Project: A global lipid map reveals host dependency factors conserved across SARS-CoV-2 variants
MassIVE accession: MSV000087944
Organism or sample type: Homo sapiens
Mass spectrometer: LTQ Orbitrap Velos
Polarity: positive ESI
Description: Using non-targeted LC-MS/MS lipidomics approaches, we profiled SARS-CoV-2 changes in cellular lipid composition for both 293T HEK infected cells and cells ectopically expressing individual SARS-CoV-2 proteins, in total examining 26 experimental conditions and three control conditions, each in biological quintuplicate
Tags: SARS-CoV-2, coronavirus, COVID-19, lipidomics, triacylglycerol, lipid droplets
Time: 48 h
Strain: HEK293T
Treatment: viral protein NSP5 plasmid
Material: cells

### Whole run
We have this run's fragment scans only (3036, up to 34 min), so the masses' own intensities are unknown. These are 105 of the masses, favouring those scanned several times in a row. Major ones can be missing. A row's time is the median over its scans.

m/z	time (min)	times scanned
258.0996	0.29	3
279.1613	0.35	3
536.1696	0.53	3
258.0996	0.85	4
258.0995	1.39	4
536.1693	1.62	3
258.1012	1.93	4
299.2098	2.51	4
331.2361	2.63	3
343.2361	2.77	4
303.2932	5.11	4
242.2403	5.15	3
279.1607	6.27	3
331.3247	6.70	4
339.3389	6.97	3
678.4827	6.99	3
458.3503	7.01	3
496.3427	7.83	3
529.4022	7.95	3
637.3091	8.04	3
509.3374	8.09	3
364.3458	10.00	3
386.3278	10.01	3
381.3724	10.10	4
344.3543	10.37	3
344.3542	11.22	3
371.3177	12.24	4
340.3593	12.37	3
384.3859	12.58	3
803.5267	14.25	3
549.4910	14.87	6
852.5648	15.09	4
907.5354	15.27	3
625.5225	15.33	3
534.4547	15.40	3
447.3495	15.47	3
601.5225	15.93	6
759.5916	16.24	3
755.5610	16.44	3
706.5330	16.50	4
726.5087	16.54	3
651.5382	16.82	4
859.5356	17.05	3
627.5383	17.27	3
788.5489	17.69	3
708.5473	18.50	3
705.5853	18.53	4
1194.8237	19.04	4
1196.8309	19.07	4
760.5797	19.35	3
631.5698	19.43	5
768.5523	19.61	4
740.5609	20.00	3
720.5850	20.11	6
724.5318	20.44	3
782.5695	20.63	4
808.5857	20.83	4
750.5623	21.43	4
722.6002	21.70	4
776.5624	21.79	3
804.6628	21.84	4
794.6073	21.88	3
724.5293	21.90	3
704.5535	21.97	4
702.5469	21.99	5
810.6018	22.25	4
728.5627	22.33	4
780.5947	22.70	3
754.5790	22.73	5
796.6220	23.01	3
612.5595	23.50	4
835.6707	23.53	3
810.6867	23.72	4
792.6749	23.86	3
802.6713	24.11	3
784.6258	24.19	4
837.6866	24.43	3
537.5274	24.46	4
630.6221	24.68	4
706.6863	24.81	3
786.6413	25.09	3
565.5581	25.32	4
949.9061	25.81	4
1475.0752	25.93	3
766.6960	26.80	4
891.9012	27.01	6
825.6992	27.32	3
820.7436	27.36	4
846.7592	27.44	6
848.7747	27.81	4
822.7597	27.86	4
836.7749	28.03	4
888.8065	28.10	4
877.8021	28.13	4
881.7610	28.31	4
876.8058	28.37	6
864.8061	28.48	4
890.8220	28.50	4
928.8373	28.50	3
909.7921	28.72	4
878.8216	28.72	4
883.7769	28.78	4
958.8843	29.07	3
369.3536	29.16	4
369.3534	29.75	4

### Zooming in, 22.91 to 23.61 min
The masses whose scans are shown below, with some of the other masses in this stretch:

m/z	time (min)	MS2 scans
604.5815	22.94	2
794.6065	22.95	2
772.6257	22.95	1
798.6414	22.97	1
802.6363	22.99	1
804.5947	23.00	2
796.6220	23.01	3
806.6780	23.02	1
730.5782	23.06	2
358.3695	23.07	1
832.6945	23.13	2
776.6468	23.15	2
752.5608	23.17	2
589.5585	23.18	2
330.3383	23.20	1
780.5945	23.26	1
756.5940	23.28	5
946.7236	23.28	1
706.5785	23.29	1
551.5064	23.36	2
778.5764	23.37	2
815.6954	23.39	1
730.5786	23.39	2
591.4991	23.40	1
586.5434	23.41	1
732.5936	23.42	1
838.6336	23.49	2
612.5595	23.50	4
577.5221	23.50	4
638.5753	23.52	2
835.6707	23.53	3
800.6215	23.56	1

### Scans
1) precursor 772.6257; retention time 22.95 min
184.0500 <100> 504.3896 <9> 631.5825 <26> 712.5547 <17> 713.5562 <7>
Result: Tentative composition C44H87NO7P+. (p = 0.80). Likely class: Glycerophospholipids. A better scan would help confirm this.
Assigned peaks: 631.5825 C38H80O4P+

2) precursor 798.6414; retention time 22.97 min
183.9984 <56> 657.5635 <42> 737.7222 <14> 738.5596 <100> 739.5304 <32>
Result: Tentatively the lipid PC 38:1 (C46H90NO8P, [M+H-H2O]+). (p = 0.59).
Assigned peaks: 657.5635 C39H78O5P+; 738.5596 C43H79O7P+•

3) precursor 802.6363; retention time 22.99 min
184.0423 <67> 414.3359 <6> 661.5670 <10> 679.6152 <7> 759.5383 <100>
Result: Tentative composition C45H89NO8P+. A better scan would help confirm this. Much of the strong signal is not assigned to this ion.

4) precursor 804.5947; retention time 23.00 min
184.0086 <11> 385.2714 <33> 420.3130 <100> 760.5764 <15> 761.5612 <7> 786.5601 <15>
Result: Composition C47H83NO7P+; not identified further. (p = 0.92). Likely class: Glycerophospholipids.
Assigned peaks: 420.3130 C25H42NO4+; 786.5601 C47H79O7P+•

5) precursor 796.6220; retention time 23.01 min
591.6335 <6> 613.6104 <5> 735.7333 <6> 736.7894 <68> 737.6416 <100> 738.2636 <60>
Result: Tentative composition C44H88NNaO7P+. A better scan would help confirm this. Much of the strong signal is not assigned to this ion.

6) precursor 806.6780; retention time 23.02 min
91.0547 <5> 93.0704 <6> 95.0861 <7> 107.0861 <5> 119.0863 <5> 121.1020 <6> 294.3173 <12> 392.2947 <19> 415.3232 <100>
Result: Small ions: 121.1020 C9H13+, 95.0861 C7H11+, 93.0704 C7H9+.

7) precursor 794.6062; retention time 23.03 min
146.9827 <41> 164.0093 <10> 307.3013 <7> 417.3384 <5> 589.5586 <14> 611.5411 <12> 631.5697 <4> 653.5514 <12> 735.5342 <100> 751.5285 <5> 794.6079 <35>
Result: Tentatively the lipid PC O-36:2 (C44H86NO7P, [M+Na]+). (p = 0.63).
Assigned peaks: 146.9827 C2H5NaO4P+; 164.0093 C2H8NNaO4P+; 307.3013 C21H39O+; 417.3384 C27H45O3+; 589.5586 C39H73O3+; 611.5411 C39H72NaO3+; 631.5697 C41H75O4+; 735.5342 C41H77NaO7P+ (loss of C3H9N); 794.6079 C44H86NNaO7P+ (precursor)

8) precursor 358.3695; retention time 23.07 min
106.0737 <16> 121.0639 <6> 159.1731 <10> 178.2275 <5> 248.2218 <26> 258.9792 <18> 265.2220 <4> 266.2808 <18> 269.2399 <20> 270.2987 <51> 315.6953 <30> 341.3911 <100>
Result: Tentative composition C22H48NO2+. A better scan would help confirm this. Much of the strong signal is not assigned to this ion.

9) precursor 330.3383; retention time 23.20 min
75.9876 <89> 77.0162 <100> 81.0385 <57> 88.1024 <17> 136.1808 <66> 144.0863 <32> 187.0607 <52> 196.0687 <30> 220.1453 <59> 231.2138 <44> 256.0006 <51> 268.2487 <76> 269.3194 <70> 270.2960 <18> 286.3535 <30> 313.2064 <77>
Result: Tentative composition C20H44NO2+. Much of the strong signal is not assigned to this ion.

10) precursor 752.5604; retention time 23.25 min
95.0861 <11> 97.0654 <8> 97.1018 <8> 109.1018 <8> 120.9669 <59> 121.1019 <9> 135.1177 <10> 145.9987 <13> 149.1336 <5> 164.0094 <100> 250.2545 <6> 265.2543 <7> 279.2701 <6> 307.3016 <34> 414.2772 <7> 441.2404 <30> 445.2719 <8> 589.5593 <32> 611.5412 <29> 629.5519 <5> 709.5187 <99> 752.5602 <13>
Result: C41H80NNaO7P+; most likely C41H80NO7P as [M+Na]+. No structure assigned. (p = 0.81). Likely class: Glycerophospholipids. A better scan would help confirm this.
Assigned peaks: 95.0861 C7H11+; 97.0654 C6H9O+; 97.1018 C7H13+; 109.1018 C8H13+; 121.1019 C9H13+; 135.1177 C10H15+; 145.9987 C2H6NNaO3P+; 149.1336 C11H17+; 164.0094 C2H8NNaO4P+; 250.2545 C17H32N+; 265.2543 C18H33O+; 279.2701 C19H35O+; 307.3016 C21H39O+; 414.2772 C20H42NNaO4P+; 441.2404 C21H39NaO6P+; 445.2719 C21H43NaO6P+; 589.5593 C39H73O3+; 611.5412 C39H72NaO3+; 629.5519 C39H74NaO4+; 709.5187 C39H75NaO7P+ (loss of C2H5N); 752.5602 C41H80NNaO7P+ (precursor)

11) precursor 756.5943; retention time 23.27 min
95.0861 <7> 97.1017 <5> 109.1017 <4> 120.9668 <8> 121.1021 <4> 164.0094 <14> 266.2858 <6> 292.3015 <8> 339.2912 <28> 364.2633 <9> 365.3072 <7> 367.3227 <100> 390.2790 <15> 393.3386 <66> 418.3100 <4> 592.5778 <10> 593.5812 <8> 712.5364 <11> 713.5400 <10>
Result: Composition C43H83NO7P+; not identified further. (p = 0.98). Likely class: Glycerophospholipids.
Assigned peaks: 95.0861 C7H11+; 97.1017 C7H13+; 109.1017 C8H13+; 121.1021 C9H13+; 266.2858 C18H36N+; 292.3015 C20H38N+; 339.2912 C21H39O3+; 364.2633 C18H39NO4P+; 365.3072 C23H41O3+; 367.3227 C23H43O3+; 390.2790 C20H41NO4P+; 393.3386 C25H45O3+; 418.3100 C22H45NO4P+

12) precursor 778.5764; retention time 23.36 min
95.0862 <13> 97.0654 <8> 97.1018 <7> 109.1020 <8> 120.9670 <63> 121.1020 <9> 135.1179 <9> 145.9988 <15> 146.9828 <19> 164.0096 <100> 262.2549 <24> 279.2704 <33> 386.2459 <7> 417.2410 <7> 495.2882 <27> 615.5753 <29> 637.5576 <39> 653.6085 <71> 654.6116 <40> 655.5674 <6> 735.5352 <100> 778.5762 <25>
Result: C43H82NNaO7P+; most likely C43H82NO7P as [M+Na]+. No structure assigned. (p = 0.78). Likely class: Glycerophospholipids.
Assigned peaks: 95.0862 C7H11+; 97.0654 C6H9O+; 97.1018 C7H13+; 109.1020 C8H13+; 121.1020 C9H13+; 135.1179 C10H15+; 145.9988 C2H6NNaO3P+; 146.9828 C2H5NaO4P+; 164.0096 C2H8NNaO4P+; 262.2549 C18H32N+; 279.2704 C19H35O+; 386.2459 C18H38NNaO4P+; 417.2410 C19H39NaO6P+; 495.2882 C25H45NaO6P+; 615.5753 C41H75O3+; 655.5674 C41H76NaO4+; 735.5352 C41H77NaO7P+ (loss of C2H5N); 778.5762 C43H82NNaO7P+ (precursor)

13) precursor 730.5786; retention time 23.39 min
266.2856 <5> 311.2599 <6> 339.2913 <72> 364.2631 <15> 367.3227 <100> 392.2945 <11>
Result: Composition C41H81NO7P+; not identified further. (p = 0.99). Likely class: Glycerophospholipids.
Assigned peaks: 266.2856 C18H36N+; 311.2599 C19H35O3+; 339.2913 C21H39O3+; 364.2631 C18H39NO4P+; 367.3227 C23H43O3+; 392.2945 C20H43NO4P+

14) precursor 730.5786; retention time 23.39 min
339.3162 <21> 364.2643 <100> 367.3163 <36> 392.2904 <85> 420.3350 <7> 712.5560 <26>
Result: Composition C41H81NO7P+; not identified further.

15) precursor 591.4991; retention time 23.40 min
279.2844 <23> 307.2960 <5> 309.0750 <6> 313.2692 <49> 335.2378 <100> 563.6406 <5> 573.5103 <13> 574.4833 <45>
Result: Composition C35H68NaO5+; not identified further. Another ion of the same compound would help confirm this.

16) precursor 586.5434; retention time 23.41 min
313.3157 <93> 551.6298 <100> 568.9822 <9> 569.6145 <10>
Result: Composition C35H72NO5+; not identified further. A better scan would help confirm this. Much of the strong signal is not assigned to this ion.

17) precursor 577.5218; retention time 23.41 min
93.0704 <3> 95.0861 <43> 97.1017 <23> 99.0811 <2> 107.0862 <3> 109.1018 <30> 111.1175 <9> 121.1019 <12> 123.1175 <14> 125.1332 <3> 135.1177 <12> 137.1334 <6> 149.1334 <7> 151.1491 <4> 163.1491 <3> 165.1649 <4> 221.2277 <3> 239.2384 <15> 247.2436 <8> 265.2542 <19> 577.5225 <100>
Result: Composition C37H69O4+; not identified further. (p = 1.00). Likely class: Glycerolipids.
Assigned peaks: 93.0704 C7H9+; 95.0861 C7H11+; 97.1017 C7H13+; 99.0811 C6H11O+; 107.0862 C8H11+; 109.1018 C8H13+; 111.1175 C8H15+; 121.1019 C9H13+; 123.1175 C9H15+; 125.1332 C9H17+; 135.1177 C10H15+; 137.1334 C10H17+; 149.1334 C11H17+; 151.1491 C11H19+; 163.1491 C12H19+; 165.1649 C12H21+; 221.2277 C16H29+; 239.2384 C16H31O+; 247.2436 C18H31+; 265.2542 C18H33O+; 577.5225 C37H69O4+ (precursor)

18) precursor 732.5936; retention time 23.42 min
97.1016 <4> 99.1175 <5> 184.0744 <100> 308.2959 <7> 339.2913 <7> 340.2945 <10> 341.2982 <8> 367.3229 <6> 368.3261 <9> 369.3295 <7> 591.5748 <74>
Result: Tentative composition C41H83NO7P+. (p = 0.81). Likely class: Glycerophospholipids.
Assigned peaks: 97.1016 C7H13+; 99.1175 C7H15+; 184.0744 C5H15NO4P+; 308.2959 C20H38NO+; 339.2913 C21H39O3+; 367.3229 C23H43O3+; 591.5748 C39H75O3+

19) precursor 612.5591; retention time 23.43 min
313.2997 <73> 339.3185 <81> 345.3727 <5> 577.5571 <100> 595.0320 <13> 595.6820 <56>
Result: Composition C37H74NO5+; not identified further. A better scan would help confirm this. Much of the strong signal is not assigned to this ion.

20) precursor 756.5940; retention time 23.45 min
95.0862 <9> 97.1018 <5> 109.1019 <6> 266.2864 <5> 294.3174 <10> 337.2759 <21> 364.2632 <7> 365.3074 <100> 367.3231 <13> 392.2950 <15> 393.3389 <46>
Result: Composition C43H83NO7P+; not identified further. (p = 1.00). Likely class: Glycerophospholipids.
Assigned peaks: 95.0862 C7H11+; 97.1018 C7H13+; 109.1019 C8H13+; 266.2864 C18H36N+; 294.3174 C20H40N+; 337.2759 C21H37O3+; 364.2632 C18H39NO4P+; 365.3074 C23H41O3+; 367.3231 C23H43O3+; 392.2950 C20H43NO4P+; 393.3389 C25H45O3+

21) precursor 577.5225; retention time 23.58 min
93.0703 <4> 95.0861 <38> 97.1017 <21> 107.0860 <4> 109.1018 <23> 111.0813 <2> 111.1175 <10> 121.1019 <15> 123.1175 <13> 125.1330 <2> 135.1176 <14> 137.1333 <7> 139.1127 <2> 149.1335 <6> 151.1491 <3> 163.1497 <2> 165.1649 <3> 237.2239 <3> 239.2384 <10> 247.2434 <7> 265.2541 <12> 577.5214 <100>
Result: Composition C37H69O4+; not identified further. (p = 1.00). Likely class: Glycerolipids.
Assigned peaks: 93.0703 C7H9+; 95.0861 C7H11+; 97.1017 C7H13+; 107.0860 C8H11+; 109.1018 C8H13+; 111.0813 C7H11O+; 111.1175 C8H15+; 121.1019 C9H13+; 123.1175 C9H15+; 125.1330 C9H17+; 135.1176 C10H15+; 137.1333 C10H17+; 139.1127 C9H15O+; 149.1335 C11H17+; 151.1491 C11H19+; 163.1497 C12H19+; 165.1649 C12H21+; 239.2384 C16H31O+; 247.2434 C18H31+; 265.2541 C18H33O+; 577.5214 C37H69O4+ (precursor)

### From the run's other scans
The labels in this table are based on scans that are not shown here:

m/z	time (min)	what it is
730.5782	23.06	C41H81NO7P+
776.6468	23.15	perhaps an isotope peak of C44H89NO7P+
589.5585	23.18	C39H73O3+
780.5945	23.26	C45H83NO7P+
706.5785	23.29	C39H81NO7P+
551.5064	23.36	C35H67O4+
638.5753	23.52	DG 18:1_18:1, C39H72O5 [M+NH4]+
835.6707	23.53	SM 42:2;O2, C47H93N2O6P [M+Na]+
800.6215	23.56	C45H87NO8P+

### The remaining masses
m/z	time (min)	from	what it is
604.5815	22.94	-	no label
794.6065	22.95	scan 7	tentatively PC O-36:2, C44H86NO7P [M+Na]+
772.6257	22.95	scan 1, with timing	probably [M+H]+ of the molecule that gives 794.6065 (tentatively PC O-36:2)
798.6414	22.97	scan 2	tentatively PC 38:1, C46H90NO8P [M+H-H2O]+
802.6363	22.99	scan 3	tentatively C45H89NO8P+ (the spectrum may be mixed)
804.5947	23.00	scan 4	C47H83NO7P+
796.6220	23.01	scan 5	tentatively C44H88NNaO7P+ (the spectrum may be mixed)
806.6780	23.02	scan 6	no label
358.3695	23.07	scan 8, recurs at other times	tentatively C22H48NO2+ (the spectrum may be mixed) (perhaps background, or a peak's tail)
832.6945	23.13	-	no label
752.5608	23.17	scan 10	probably C41H80NO7P [M+Na]+
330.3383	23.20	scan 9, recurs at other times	tentatively C20H44NO2+ (the spectrum may be mixed) (perhaps background, or a peak's tail)
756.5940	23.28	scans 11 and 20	C43H83NO7P+
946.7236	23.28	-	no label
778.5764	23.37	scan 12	probably C43H82NO7P [M+Na]+
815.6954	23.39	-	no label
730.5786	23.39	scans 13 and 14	C41H81NO7P+
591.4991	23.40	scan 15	probably C35H68NaO5+
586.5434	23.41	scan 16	probably C35H72NO5+ (the spectrum may be mixed)
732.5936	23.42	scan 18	tentatively C41H83NO7P+
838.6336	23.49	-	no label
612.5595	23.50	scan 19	probably C37H74NO5+ (the spectrum may be mixed)
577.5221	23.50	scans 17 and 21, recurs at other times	C37H69O4+ (perhaps background, or a peak's tail)

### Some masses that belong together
- At 22.95 min, 2 masses probably come from one molecule, tentatively PC O-36:2 (C44H86NO7P): 794.6065 [M+Na]+ and 772.6257 [M+H]+.